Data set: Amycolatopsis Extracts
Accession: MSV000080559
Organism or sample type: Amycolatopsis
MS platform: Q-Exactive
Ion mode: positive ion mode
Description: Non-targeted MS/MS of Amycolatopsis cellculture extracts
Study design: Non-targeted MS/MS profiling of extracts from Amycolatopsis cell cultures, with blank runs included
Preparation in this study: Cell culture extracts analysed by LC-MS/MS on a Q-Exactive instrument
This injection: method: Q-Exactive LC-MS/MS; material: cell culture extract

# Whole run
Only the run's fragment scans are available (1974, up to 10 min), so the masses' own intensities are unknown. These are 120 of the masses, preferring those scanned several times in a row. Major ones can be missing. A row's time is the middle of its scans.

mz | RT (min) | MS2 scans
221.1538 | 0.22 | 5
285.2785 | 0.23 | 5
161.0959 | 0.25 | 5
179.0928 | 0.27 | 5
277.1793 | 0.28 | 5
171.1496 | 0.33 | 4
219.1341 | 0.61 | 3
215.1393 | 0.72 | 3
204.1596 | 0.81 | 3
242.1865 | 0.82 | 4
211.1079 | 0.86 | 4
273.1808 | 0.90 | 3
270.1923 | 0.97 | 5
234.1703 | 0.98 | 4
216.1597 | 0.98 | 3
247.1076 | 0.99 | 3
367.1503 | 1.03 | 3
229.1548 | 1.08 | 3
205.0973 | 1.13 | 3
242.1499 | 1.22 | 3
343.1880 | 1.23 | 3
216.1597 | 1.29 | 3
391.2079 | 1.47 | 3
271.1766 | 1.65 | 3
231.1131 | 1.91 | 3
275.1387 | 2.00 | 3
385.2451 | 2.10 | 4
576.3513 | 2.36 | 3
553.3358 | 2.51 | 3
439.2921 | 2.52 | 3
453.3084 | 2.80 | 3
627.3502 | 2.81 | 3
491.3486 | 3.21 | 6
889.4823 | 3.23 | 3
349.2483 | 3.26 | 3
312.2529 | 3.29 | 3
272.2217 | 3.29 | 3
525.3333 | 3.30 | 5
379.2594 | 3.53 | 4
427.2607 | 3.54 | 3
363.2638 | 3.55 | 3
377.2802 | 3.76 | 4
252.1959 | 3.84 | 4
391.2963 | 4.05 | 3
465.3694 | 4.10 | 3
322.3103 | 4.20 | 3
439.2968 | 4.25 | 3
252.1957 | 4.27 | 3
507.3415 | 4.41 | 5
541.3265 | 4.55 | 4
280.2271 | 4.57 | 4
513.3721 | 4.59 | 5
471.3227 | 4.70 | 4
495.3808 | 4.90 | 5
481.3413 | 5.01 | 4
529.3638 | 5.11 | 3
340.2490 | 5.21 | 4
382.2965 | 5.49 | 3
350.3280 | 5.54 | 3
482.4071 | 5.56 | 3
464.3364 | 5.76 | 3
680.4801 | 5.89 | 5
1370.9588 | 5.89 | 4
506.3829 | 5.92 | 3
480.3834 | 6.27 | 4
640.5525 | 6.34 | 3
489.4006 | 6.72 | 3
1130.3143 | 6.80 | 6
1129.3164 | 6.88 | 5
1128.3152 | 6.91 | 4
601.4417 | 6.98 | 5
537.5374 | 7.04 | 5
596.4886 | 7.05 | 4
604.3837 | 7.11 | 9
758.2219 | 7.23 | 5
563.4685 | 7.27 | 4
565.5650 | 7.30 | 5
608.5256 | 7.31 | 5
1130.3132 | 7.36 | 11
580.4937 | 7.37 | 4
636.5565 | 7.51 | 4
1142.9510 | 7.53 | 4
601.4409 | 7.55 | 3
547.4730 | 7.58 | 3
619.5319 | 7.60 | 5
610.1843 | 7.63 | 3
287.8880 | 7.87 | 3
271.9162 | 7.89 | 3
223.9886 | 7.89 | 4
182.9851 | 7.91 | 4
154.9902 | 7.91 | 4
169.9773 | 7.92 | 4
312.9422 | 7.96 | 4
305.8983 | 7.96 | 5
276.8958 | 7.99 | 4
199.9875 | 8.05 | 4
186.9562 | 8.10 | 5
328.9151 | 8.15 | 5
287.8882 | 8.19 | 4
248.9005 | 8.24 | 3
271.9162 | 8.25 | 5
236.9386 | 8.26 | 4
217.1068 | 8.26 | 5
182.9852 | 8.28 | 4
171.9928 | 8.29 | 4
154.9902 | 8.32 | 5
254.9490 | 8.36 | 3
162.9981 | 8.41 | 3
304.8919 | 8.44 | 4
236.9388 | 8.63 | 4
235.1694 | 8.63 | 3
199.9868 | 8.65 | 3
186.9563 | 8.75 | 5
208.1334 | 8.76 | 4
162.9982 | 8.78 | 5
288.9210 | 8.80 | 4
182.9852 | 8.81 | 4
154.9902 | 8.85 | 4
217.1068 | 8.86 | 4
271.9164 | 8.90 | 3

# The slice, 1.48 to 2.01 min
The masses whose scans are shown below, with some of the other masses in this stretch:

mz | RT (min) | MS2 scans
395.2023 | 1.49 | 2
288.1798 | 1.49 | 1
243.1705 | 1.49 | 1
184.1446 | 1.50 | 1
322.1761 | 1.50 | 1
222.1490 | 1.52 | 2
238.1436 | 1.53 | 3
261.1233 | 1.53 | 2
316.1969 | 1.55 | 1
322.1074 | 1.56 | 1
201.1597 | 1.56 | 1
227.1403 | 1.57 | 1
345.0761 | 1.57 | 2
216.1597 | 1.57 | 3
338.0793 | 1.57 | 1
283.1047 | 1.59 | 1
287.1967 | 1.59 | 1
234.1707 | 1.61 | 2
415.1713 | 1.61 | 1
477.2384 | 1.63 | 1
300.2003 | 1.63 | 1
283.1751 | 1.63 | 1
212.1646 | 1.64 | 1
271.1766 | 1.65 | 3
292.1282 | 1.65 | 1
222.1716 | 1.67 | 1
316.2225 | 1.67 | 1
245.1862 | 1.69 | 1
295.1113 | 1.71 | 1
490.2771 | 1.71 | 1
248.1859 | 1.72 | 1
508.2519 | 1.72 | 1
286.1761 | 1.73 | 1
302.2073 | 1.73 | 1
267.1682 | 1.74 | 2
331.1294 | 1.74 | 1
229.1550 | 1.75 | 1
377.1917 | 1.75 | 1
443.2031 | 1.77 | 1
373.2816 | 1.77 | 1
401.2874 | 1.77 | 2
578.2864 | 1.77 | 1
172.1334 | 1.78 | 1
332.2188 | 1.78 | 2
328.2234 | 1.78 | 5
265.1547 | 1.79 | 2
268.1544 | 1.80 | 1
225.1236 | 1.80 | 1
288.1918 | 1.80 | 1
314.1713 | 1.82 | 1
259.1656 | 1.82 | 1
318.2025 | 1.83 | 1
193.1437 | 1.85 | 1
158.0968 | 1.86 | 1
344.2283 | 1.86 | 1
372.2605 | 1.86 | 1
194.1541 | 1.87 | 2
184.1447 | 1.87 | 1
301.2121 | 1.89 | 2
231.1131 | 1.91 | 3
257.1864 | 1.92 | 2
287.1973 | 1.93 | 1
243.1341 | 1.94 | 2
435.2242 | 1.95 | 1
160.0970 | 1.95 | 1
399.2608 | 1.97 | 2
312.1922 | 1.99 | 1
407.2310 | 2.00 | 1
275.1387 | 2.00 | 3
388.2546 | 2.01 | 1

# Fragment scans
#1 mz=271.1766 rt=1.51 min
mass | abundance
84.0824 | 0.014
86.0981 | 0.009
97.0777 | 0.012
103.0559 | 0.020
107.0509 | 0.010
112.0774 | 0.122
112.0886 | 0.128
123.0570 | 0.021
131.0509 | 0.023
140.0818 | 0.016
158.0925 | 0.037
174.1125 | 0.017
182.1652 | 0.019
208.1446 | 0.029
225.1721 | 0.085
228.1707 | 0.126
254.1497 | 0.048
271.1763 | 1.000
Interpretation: Ion formula probably C12H23N4O3+.
Peaks:
271.1763 = C12H23N4O3+ precursor
254.1497 = C12H20N3O3+ (NH3 lost)
228.1707 = C11H22N3O2+ (HNCO lost)
225.1721 = C11H21N4O+ (CH2O2 lost)
208.1446 = C11H18N3O+ (CH5NO2 lost)
182.1652 = C10H20N3+ (C2H3NO3 lost)
174.1125 = C8H16NO3+ (C4H7N3 lost)
158.0925 = C6H12N3O2+
140.0818 = C6H10N3O+

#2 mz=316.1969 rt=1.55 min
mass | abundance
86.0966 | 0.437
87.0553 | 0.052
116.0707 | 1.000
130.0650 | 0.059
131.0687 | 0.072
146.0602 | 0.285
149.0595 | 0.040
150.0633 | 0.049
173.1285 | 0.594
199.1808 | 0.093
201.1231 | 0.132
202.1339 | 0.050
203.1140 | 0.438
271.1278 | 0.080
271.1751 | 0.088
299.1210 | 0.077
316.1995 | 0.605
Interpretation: Small ions: 116.0707 C5H10NO2+, 87.0553 C3H7N2O+, 86.0966 C5H12N+. Commonly read as 86.0966 (leucine or isoleucine immonium), though other structures fit.

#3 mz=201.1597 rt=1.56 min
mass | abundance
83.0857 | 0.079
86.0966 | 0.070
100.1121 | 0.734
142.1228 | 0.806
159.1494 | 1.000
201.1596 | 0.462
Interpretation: Putatively N,n'-diacetyl-1,6-diaminohexane (C10H20N2O2, [M+H]+): CC(=O)NCCCCCCNC(C)=O. Class: Organic acids and derivatives > Carboxylic acids and derivatives.
Peaks:
201.1596 = C10H21N2O2+ precursor
159.1494 = C8H19N2O+ (C2H2O lost)
142.1228 = C8H16NO+ (*CCCCCCNC(C)=O)
100.1121 = C6H14N+
83.0857 = C6H11+

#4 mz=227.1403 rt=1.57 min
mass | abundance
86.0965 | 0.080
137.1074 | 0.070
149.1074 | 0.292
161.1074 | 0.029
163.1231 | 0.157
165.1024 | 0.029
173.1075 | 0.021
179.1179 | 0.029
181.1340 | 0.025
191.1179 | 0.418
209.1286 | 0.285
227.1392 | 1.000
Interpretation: Likely formula C11H18N2O3 ([M+H]+, ion C11H19N2O3+). Likely class: Diazines.
Possible structures for C11H18N2O3 [M+H]+ (probability):
0.12 Cc1nc(C)c(CC(O)C(O)CO)nc1C (in silico)
0.88 none of these
Peaks:
227.1392 = C11H19N2O3+ precursor
209.1286 = C11H17N2O2+ (H2O lost)
191.1179 = C11H15N2O+ (2 H2O lost)
181.1340 = C10H17N2O+ (CH2O2 lost)
179.1179 = C10H15N2O+ (CH4O2 lost)
173.1075 = C11H13N2+ (3 H2O lost)
165.1024 = C9H13N2O+ (C2H6O2 lost)
163.1231 = C10H15N2+ (CH2O2 + H2O lost)
161.1074 = C10H13N2+
149.1074 = C9H13N2+ (C2H6O3 lost)
137.1074 = C8H13N2+ (C3H6O3 lost)
86.0965 = C5H12N+

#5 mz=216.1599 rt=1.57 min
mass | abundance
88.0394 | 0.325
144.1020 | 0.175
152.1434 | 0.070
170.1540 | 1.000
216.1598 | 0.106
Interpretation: Composition C11H22NO3+; not identified further. Likely class: Carboxylic acids and derivatives.
Peaks:
216.1598 = C11H22NO3+ precursor
170.1540 = C10H20NO+ (CH2O2 lost)
152.1434 = C10H18N+ (CH2O2 + H2O lost)
144.1020 = C7H14NO2+ (C4H8O lost)
88.0394 = C3H6NO2+

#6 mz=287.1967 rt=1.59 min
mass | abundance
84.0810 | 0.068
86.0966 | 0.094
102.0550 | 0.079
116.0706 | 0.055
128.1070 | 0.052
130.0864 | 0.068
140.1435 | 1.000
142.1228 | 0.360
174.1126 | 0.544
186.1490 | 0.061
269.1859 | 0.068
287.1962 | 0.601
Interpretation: Likely formula C14H26N2O4 ([M+H]+, ion C14H27N2O4+). Likely class: Carboxylic acids and derivatives.
Peaks:
287.1962 = C14H27N2O4+ precursor
269.1859 = C14H25N2O3+ (H2O lost)
186.1490 = C10H20NO2+
174.1126 = C8H16NO3+
142.1228 = C8H16NO+
140.1435 = C9H18N+
130.0864 = C6H12NO2+
128.1070 = C7H14NO+
116.0706 = C5H10NO2+
102.0550 = C4H8NO2+
86.0966 = C5H12N+
84.0810 = C5H10N+

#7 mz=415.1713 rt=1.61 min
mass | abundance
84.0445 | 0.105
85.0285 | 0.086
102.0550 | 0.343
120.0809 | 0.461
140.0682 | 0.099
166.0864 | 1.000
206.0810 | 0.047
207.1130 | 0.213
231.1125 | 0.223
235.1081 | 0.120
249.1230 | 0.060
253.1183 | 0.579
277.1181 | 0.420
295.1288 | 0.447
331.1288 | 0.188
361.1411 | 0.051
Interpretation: Likely formula C18H26N2O9 ([M+H]+, ion C18H27N2O9+). Likely class: Carboxylic acids and derivatives.
Peaks:
361.1411 = C18H21N2O6+ (3 H2O lost)
331.1288 = C17H19N2O5+
295.1288 = C14H19N2O5+
277.1181 = C14H17N2O4+
253.1183 = C12H17N2O4+
249.1230 = C13H17N2O3+
235.1081 = C12H15N2O3+
231.1125 = C13H15N2O2+
207.1130 = C11H15N2O2+
206.0810 = C11H12NO3+
166.0864 = C9H12NO2+
120.0809 = C8H10N+
102.0550 = C4H8NO2+
85.0285 = C4H5O2+
84.0445 = C4H6NO+

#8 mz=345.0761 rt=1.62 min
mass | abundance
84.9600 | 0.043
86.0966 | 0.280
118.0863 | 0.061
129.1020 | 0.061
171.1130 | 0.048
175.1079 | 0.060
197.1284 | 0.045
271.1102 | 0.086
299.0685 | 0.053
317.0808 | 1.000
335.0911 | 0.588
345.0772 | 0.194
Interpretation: Neutral losses: CO to 317.0808. Small ions: 118.0863 C5H12NO2+, 86.0966 C5H12N+. Commonly read as 86.0966 (leucine or isoleucine immonium), though other structures fit.

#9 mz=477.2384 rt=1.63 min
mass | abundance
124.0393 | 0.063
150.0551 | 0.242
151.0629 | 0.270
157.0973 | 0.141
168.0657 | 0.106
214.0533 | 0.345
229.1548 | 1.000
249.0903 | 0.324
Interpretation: Composition C20H37N4O7S+; not identified further. Likely class: Polypeptides.
Peaks:
229.1548 = C11H21N2O3+
214.0533 = C9H12NO3S+
168.0657 = C8H10NO3+
157.0973 = C7H13N2O2+
151.0629 = C8H9NO2+•
150.0551 = C8H8NO2+
124.0393 = C6H6NO2+

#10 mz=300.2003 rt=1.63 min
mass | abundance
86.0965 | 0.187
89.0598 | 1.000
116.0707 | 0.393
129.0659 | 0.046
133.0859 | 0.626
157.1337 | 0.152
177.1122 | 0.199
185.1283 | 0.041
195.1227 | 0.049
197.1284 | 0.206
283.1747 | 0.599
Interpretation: Composition C12H30NO7+; not identified further.
Peaks:
283.1747 = C12H27O7+ (NH3 lost)
195.1227 = C8H19O5+
133.0859 = C6H13O3+
89.0598 = C4H9O2+

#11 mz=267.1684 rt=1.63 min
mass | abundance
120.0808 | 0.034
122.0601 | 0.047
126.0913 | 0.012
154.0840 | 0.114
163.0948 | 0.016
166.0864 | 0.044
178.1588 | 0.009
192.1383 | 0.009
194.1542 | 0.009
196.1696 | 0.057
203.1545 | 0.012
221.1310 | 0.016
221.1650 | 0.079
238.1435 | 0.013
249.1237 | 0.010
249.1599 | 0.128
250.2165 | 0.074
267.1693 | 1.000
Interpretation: Composition C12H24N2NaO3+; not identified further. Another ion of the same compound would help confirm this.

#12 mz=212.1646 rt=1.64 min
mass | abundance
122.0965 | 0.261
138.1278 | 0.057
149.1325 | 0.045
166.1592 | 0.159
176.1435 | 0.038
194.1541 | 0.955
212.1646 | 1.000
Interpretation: Likely formula C12H21NO2 ([M+H]+, ion C12H22NO2+).
Possible structures for C12H21NO2 [M+H]+ (probability):
0.07 2-(3-azabicyclo[3.3.1]nonan-9-yl)butanoic acid, CCC(C(=O)O)C1C2CCCC1CNC2
0.05 3,5,7-trimethyl-1-azatricyclo[3.3.1.13,7]decane-2,8-diol, CC12CN3C(O)C(C)(C1)CC(C)(C2)C3O
0.04 CCC(=O)C1CCCC2CCC(CO)N21 (in silico)
0.84 none of these
Peaks:
212.1646 = C12H22NO2+ precursor
194.1541 = C12H20NO+ (H2O lost)
176.1435 = C12H18N+ (2 H2O lost)
166.1592 = C11H20N+ (CH2O2 lost)
149.1325 = C11H17+ (CH5NO2 lost)
138.1278 = C9H16N+ (C3H6O2 lost)
122.0965 = C8H12N+ (C4H10O2 lost)

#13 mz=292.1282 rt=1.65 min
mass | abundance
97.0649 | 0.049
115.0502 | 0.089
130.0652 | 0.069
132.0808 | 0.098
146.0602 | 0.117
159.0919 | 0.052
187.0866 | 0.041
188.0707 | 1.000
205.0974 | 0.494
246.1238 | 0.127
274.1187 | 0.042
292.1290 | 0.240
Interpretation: Likely NC(CO)C(=O)NC(Cc1c[nH]c2ccccc12)C(=O)O or a close isomer (C14H17N3O4, [M+H]+). Likely class: Carboxylic acids and derivatives.
Peaks:
292.1290 = C14H18N3O4+ precursor
274.1187 = C14H16N3O3+ (H2O lost)
246.1238 = C13H16N3O2+ (CH2O2 lost)
205.0974 = C11H13N2O2+ (C3H5NO2 lost)
188.0707 = C11H10NO2+
187.0866 = C11H11N2O+
159.0919 = C10H11N2+
146.0602 = C9H8NO+
132.0808 = C9H10N+
130.0652 = C9H8N+
115.0502 = C4H7N2O2+
97.0649 = C6H9O+

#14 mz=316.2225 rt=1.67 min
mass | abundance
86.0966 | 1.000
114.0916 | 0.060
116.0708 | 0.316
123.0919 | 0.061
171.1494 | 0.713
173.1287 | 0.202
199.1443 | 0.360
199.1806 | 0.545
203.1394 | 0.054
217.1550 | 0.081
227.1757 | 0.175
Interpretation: Likely formula C15H29N3O4 ([M+H]+, ion C15H30N3O4+).
Possible structures for C15H29N3O4 [M+H]+ (probability):
0.13 Leu-Leu-Ala, CC(C)CC(N)C(=O)NC(CC(C)C)C(=O)NC(C)C(=O)O
0.06 Leu-Ile-Ala, CCC(C)C(NC(=O)C(N)CC(C)C)C(=O)NC(C)C(=O)O
0.05 Ile-Leu-Ala, CCC(C)C(N)C(=O)NC(CC(C)C)C(=O)NC(C)C(=O)O
0.04 Ile-Ile-Ala, CCC(C)C(N)C(=O)NC(C(=O)NC(C)C(=O)O)C(C)CC
0.72 none of these
Peaks:
227.1757 = C12H23N2O2+ (C3H7NO2 lost)
217.1550 = C10H21N2O3+ (C5H9NO lost)
203.1394 = C9H19N2O3+
199.1806 = C11H23N2O+
199.1443 = C10H19N2O2+
173.1287 = C8H17N2O2+
171.1494 = C9H19N2O+
123.0919 = C7H11N2+
116.0708 = C5H10NO2+
114.0916 = C6H12NO+
86.0966 = C5H12N+

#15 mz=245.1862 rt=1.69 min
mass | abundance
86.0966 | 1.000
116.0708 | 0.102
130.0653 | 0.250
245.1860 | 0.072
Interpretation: Tentatively Leucylleucine, CC(C)CC(N)C(=O)NC(CC(C)C)C(=O)O or a related isomer (C12H24N2O3, [M+H]+). Likely class: Carboxylic acids and derivatives.
Possible structures for C12H24N2O3 [M+H]+ (probability):
0.43 Leucylleucine, CC(C)CC(N)C(=O)NC(CC(C)C)C(=O)O
0.11 H-Leu-Ile-OH, CCC(C)C(NC(=O)C(N)CC(C)C)C(=O)O
0.06 H-Ile-Leu-OH, CCC(C)C(N)C(=O)NC(CC(C)C)C(=O)O
0.40 none of these
Peaks:
245.1860 = C12H25N2O3+ precursor
130.0653 = C9H8N+
116.0708 = C5H10NO2+
86.0966 = C5H12N+

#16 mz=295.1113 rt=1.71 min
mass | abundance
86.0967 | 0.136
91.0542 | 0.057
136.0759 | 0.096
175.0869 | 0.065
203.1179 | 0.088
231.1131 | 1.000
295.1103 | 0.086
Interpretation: Likely formula C14H18N2O3S ([M+H]+, ion C14H19N2O3S+). Likely class: Carboxylic acids and derivatives.
Peaks:
295.1103 = C14H19N2O3S+ precursor
231.1131 = C13H15N2O2+ (CH4OS lost)
203.1179 = C12H15N2O+ (C2H4O2S lost)
175.0869 = C10H11N2O+
136.0759 = C8H10NO+
91.0542 = C7H7+
86.0967 = C5H12N+

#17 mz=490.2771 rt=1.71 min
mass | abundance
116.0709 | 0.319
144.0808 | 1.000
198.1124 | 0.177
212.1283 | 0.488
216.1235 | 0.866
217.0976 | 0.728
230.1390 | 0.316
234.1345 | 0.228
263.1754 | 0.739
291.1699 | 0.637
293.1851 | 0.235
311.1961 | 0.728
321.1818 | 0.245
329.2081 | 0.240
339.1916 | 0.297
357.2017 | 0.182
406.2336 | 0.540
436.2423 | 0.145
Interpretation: Likely formula C22H39N3O9 ([M+H]+, ion C22H40N3O9+). Likely class: Carboxylic acids and derivatives.
Peaks:
406.2336 = C21H32N3O5+
357.2017 = C17H29N2O6+
339.1916 = C17H27N2O5+
329.2081 = C16H29N2O5+
311.1961 = C16H27N2O4+
293.1851 = C16H25N2O3+
263.1754 = C15H23N2O2+
234.1345 = C10H20NO5+
230.1390 = C11H20NO4+
217.0976 = C12H13N2O2+
216.1235 = C10H18NO4+
212.1283 = C11H18NO3+
198.1124 = C10H16NO3+
144.0808 = C10H10N+
116.0709 = C5H10NO2+

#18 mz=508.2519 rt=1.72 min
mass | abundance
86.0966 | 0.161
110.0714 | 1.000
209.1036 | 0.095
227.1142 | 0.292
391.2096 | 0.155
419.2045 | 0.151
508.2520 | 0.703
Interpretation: Likely formula C22H33N7O7 ([M+H]+, ion C22H34N7O7+). Likely class: Polypeptides.
Possible structures for C22H33N7O7 [M+H]+ (probability):
0.21 CCC(C)C(NC(=O)CNC(=O)C1CCC(=O)N1)C(=O)NC(Cc1cnc[nH]1)C(=O)NC(C)C(=O)O (in silico)
0.79 none of these
Peaks:
508.2520 = C22H34N7O7+ precursor
419.2045 = C19H27N6O5+ (C3H7NO2 lost)
391.2096 = C18H27N6O4+
227.1142 = C9H15N4O3+
209.1036 = C9H13N4O2+
110.0714 = C5H8N3+
86.0966 = C5H12N+

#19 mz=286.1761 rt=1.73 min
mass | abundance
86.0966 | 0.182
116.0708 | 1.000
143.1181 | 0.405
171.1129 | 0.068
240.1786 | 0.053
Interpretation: Composition C13H24N3O4+; not identified further. Likely class: Carboxylic acids and derivatives. Possibly formed in the source.
Peaks:
171.1129 = C8H15N2O2+
143.1181 = C7H15N2O+
116.0708 = C5H10NO2+
86.0966 = C5H12N+

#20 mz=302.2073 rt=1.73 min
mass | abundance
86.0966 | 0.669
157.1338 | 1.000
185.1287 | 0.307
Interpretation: Tentatively Ala-Ile-Val, CCC(C)C(NC(=O)C(C)N)C(=O)NC(C(=O)O)C(C)C or a related isomer (C14H27N3O4, [M+H]+).
Peaks:
185.1287 = C9H17N2O2+
157.1338 = C8H17N2O+
86.0966 = C5H12N+

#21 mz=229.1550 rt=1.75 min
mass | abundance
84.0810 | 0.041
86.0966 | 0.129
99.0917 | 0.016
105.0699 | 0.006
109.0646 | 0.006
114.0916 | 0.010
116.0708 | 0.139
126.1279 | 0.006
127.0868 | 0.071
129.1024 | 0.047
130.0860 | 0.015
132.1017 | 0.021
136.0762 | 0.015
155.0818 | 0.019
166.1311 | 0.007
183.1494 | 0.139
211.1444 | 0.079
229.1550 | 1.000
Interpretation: Composition C11H21N2O3+; not identified further. Likely class: Carboxylic acids and derivatives.
Peaks:
229.1550 = C11H21N2O3+ precursor
211.1444 = C11H19N2O2+ (H2O lost)
183.1494 = C10H19N2O+ (CH2O2 lost)
155.0818 = C7H11N2O2+ (C4H10O lost)
136.0762 = C8H10NO+
132.1017 = C6H14NO2+ (C5H7NO lost)
130.0860 = C6H12NO2+ (C5H9NO lost)
129.1024 = C6H13N2O+
127.0868 = C6H11N2O+
126.1279 = C8H16N+
116.0708 = C5H10NO2+
114.0916 = C6H12NO+
109.0646 = C7H9O+
105.0699 = C8H9+
99.0917 = C5H11N2+
86.0966 = C5H12N+
84.0810 = C5H10N+

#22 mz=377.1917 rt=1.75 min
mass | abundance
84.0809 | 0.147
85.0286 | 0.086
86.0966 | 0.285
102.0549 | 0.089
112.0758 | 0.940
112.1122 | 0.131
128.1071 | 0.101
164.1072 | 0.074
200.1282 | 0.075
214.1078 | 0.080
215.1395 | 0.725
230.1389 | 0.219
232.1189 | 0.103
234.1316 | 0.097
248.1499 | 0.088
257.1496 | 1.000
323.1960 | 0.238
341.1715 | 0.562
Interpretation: Likely formula C16H28N2O8 ([M+H]+, ion C16H29N2O8+).
Peaks:
341.1715 = C16H25N2O6+ (2 H2O lost)
257.1496 = C12H21N2O4+
248.1499 = C11H22NO5+
232.1189 = C10H18NO5+
230.1389 = C11H20NO4+
215.1395 = C10H19N2O3+
214.1078 = C10H16NO4+
200.1282 = C10H18NO3+
164.1072 = C10H14NO+
128.1071 = C7H14NO+
112.1122 = C7H14N+
112.0758 = C6H10NO+
102.0549 = C4H8NO2+
86.0966 = C5H12N+
85.0286 = C4H5O2+
84.0809 = C5H10N+

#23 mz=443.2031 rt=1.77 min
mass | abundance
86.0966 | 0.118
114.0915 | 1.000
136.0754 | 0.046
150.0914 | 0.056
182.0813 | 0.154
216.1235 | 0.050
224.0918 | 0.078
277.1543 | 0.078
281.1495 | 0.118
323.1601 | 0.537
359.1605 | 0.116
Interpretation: Likely formula C20H30N2O9 ([M+H]+, ion C20H31N2O9+). Likely class: Carboxylic acids and derivatives.
Peaks:
359.1605 = C19H23N2O5+
323.1601 = C16H23N2O5+
281.1495 = C14H21N2O4+
277.1543 = C15H21N2O3+
224.0918 = C11H14NO4+
216.1235 = C10H18NO4+
182.0813 = C9H12NO3+
150.0914 = C9H12NO+
136.0754 = C8H10NO+
114.0915 = C6H12NO+
86.0966 = C5H12N+

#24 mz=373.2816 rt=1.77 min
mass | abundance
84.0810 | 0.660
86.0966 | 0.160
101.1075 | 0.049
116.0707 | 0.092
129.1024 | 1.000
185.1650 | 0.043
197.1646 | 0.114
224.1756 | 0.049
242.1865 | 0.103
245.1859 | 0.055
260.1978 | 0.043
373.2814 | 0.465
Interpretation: Tentatively Leu-Lys-Leu, CC(C)CC(N)C(=O)NC(CCCCN)C(=O)NC(CC(C)C)C(=O)O or a related isomer (C18H36N4O4, [M+H]+). Likely class: Polypeptides.
Peaks:
373.2814 = C18H37N4O4+ precursor
260.1978 = C12H26N3O3+
245.1859 = C12H25N2O3+
242.1865 = C12H24N3O2+
224.1756 = C12H22N3O+
197.1646 = C11H21N2O+
185.1650 = C10H21N2O+
129.1024 = C6H13N2O+
116.0707 = C5H10NO2+
101.1075 = C5H13N2+
86.0966 = C5H12N+
84.0810 = C5H10N+

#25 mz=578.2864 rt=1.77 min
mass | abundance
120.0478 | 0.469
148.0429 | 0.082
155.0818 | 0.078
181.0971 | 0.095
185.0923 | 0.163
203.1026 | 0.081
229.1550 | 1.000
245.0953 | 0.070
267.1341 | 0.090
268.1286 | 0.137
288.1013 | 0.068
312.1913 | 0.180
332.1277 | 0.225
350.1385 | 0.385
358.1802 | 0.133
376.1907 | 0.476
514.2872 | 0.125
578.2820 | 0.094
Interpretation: Likely formula C24H43N5O9S ([M+H]+, ion C24H44N5O9S+). Likely class: Polypeptides.
Peaks:
578.2820 = C24H44N5O9S+ precursor
514.2872 = C23H40N5O8+ (CH4OS lost)
376.1907 = C16H30N3O5S+
350.1385 = C13H24N3O6S+
332.1277 = C13H22N3O5S+
312.1913 = C15H26N3O4+
268.1286 = C12H18N3O4+
267.1341 = C13H19N2O4+
229.1550 = C11H21N2O3+
203.1026 = C8H15N2O4+
185.0923 = C8H13N2O3+
181.0971 = C9H13N2O2+
155.0818 = C7H11N2O2+
148.0429 = C5H10NO2S+
120.0478 = C4H10NOS+

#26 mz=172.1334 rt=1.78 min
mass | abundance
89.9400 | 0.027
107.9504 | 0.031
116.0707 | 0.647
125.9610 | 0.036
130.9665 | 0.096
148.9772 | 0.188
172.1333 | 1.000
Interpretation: Likely formula C9H17NO2 ([M+H]+, ion C9H18NO2+).
Peaks:
172.1333 = C9H18NO2+ precursor
116.0707 = C5H10NO2+ (C4H8 lost)

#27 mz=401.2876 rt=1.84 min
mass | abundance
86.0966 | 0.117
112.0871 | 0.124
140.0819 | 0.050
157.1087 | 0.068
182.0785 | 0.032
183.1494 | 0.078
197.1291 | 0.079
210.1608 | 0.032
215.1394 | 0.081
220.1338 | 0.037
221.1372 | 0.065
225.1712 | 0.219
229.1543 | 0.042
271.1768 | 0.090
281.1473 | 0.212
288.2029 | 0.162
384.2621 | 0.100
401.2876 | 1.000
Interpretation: Tentatively Ile-Arg-Ile, CCC(C)C(N)C(=O)NC(CCCN=C(N)N)C(=O)NC(C(=O)O)C(C)CC or a related isomer (C18H36N6O4, [M+H]+). Likely class: Polypeptides.
Peaks:
401.2876 = C18H37N6O4+ precursor
384.2621 = C18H34N5O4+ (NH3 lost)
288.2029 = C12H26N5O3+
271.1768 = C12H23N4O3+
229.1543 = C11H21N2O3+
225.1712 = C11H21N4O+
220.1338 = C13H18NO2+
215.1394 = C10H19N2O3+
210.1608 = C11H20N3O+
197.1291 = C10H17N2O2+
183.1494 = C10H19N2O+
157.1087 = C6H13N4O+
140.0819 = C6H10N3O+
112.0871 = C5H10N3+
86.0966 = C5H12N+

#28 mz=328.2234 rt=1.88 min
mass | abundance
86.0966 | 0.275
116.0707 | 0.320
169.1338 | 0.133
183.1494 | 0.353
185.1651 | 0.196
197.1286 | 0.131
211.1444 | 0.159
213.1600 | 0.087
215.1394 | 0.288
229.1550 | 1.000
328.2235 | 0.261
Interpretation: Likely formula C16H29N3O4 ([M+H]+, ion C16H30N3O4+). Likely class: Carboxylic acids and derivatives.
Peaks:
328.2235 = C16H30N3O4+ precursor
229.1550 = C11H21N2O3+ (C5H9NO lost)
215.1394 = C10H19N2O3+
213.1600 = C11H21N2O2+
211.1444 = C11H19N2O2+
197.1286 = C10H17N2O2+
185.1651 = C10H21N2O+
183.1494 = C10H19N2O+
169.1338 = C9H17N2O+
116.0707 = C5H10NO2+
86.0966 = C5H12N+

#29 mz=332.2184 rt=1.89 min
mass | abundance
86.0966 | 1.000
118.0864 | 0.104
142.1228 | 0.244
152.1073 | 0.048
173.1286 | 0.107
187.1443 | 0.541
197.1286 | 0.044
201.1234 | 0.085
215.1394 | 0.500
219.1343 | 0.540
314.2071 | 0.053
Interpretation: Likely formula C15H29N3O5 ([M+H]+, ion C15H30N3O5+). Likely class: Polypeptides.
Possible structures for C15H29N3O5 [M+H]+ (probability):
0.28 Ile-Thr-Val, CCC(C)C(N)C(=O)NC(C(=O)NC(C(=O)O)C(C)C)C(C)O
0.18 Leu-Thr-Val, CC(C)CC(N)C(=O)NC(C(=O)NC(C(=O)O)C(C)C)C(C)O
0.54 none of these
Peaks:
314.2071 = C15H28N3O4+ (H2O lost)
219.1343 = C9H19N2O4+
215.1394 = C10H19N2O3+
201.1234 = C9H17N2O3+
197.1286 = C10H17N2O2+
187.1443 = C9H19N2O2+
173.1286 = C8H17N2O2+
152.1073 = C9H14NO+
142.1228 = C8H16NO+
118.0864 = C5H12NO2+
86.0966 = C5H12N+

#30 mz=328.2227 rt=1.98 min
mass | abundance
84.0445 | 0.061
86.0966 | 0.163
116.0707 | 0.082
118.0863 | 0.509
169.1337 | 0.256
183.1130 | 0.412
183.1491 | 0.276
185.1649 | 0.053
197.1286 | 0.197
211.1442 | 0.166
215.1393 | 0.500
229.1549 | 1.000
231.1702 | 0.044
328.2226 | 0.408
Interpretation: Likely formula C16H29N3O4 ([M+H]+, ion C16H30N3O4+).
Possible structures for C16H29N3O4 [M+H]+ (probability):
0.29 CCC(C)C(NC(=O)C1CCCN1C(=O)C(N)C(C)C)C(=O)O
0.26 Diprotin B, CC(C)CC(NC(=O)C1CCCN1C(=O)C(N)C(C)C)C(=O)O
0.05 Ile-Pro-Val, CCC(C)C(N)C(=O)N1CCCC1C(=O)NC(C(=O)O)C(C)C
0.40 none of these
Peaks:
328.2226 = C16H30N3O4+ precursor
231.1702 = C11H23N2O3+ (C5H7NO lost)
229.1549 = C11H21N2O3+ (C5H9NO lost)
215.1393 = C10H19N2O3+
211.1442 = C11H19N2O2+
197.1286 = C10H17N2O2+
185.1649 = C10H21N2O+
183.1491 = C10H19N2O+
183.1130 = C9H15N2O2+
169.1337 = C9H17N2O+
118.0863 = C5H12NO2+
116.0707 = C5H10NO2+
86.0966 = C5H12N+
84.0445 = C4H6NO+

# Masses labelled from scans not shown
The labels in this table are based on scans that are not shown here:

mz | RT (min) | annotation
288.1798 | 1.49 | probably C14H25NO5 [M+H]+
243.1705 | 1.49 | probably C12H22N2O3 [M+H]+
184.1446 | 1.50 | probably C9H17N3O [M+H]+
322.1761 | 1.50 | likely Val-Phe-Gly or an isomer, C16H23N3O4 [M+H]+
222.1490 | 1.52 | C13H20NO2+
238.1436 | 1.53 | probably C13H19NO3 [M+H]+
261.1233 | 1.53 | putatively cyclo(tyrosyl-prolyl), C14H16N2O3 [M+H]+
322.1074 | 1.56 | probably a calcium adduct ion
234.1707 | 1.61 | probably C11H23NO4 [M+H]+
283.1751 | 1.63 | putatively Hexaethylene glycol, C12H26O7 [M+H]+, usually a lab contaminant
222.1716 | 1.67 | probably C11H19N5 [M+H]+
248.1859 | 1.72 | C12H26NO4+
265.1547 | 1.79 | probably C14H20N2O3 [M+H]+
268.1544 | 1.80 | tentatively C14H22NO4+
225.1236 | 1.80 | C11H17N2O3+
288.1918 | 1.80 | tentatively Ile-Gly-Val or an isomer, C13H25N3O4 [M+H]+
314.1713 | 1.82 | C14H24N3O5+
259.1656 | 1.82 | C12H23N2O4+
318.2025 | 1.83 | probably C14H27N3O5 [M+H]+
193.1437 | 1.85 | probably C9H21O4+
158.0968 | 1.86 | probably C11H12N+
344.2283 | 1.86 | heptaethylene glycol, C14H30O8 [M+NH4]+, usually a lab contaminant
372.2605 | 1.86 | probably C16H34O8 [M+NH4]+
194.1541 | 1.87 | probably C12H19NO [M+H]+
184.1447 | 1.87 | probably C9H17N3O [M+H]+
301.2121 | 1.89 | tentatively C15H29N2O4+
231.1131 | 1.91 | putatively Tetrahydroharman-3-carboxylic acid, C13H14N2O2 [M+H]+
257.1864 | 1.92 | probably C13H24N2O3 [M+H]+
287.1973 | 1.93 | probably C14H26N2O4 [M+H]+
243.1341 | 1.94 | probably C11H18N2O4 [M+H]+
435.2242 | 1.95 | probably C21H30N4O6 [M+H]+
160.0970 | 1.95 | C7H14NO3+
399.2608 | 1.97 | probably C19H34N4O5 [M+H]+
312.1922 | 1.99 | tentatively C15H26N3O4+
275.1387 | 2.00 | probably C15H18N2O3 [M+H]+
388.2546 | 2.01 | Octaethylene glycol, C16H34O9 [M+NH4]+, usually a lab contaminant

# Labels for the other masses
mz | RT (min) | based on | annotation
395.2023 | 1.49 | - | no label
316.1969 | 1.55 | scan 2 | no label
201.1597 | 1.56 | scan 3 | putatively N,n'-diacetyl-1,6-diaminohexane, C10H20N2O2 [M+H]+
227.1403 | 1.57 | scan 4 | probably C11H18N2O3 [M+H]+
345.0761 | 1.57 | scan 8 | no label
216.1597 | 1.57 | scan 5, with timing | probably [M+H-H2O]+ of the molecule that gives 234.1707 (C11H23NO4)
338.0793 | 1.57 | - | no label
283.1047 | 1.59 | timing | probably [M+Na]+ of the molecule that gives 261.1233 (putatively cyclo(tyrosyl-prolyl))
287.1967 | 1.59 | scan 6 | probably C14H26N2O4 [M+H]+
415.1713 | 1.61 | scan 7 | probably C18H26N2O9 [M+H]+
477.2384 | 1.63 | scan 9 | C20H37N4O7S+
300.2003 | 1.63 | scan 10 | C12H30NO7+
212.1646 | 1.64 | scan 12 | probably C12H21NO2 [M+H]+
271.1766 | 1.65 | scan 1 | tentatively C12H23N4O3+
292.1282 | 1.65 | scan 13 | likely NC(CO)C(=O)NC(Cc1c[nH]c2ccccc12)C(=O)O or an isomer, C14H17N3O4 [M+H]+
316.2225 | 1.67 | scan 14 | probably C15H29N3O4 [M+H]+
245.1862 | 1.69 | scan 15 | tentatively Leucylleucine or an isomer, C12H24N2O3 [M+H]+
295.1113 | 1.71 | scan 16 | probably C14H18N2O3S [M+H]+
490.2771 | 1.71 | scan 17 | probably C22H39N3O9 [M+H]+
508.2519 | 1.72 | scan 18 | probably C22H33N7O7 [M+H]+
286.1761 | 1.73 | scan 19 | C13H24N3O4+
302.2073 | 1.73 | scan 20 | tentatively Ala-Ile-Val or an isomer, C14H27N3O4 [M+H]+
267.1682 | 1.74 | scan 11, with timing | probably [M+Na]+ of the molecule that gives 245.1862 (tentatively Leucylleucine or an isomer)
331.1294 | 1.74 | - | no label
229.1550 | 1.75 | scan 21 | C11H21N2O3+
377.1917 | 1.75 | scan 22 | probably C16H28N2O8 [M+H]+
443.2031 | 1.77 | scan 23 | probably C20H30N2O9 [M+H]+
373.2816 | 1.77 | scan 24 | tentatively Leu-Lys-Leu or an isomer, C18H36N4O4 [M+H]+
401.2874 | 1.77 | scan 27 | tentatively Ile-Arg-Ile or an isomer, C18H36N6O4 [M+H]+
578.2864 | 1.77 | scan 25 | probably C24H43N5O9S [M+H]+
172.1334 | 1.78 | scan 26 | probably C9H17NO2 [M+H]+
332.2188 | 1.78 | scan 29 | probably C15H29N3O5 [M+H]+
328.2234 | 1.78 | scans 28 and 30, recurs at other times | probably C16H29N3O4 [M+H]+ (perhaps background, or a peak's tail)
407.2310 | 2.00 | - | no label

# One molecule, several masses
- At 1.53 min, 2 masses probably come from one molecule, putatively cyclo(tyrosyl-prolyl) (C14H16N2O3): 261.1233 [M+H]+ and 283.1047 [M+Na]+.
- At 1.61 min, 2 masses probably come from one molecule, C11H23NO4: 234.1707 [M+H]+ and 216.1597 [M+H-H2O]+.
- At 1.69 min, 2 masses probably come from one molecule, tentatively Leucylleucine or an isomer (C12H24N2O3): 245.1862 [M+H]+ and 267.1682 [M+Na]+.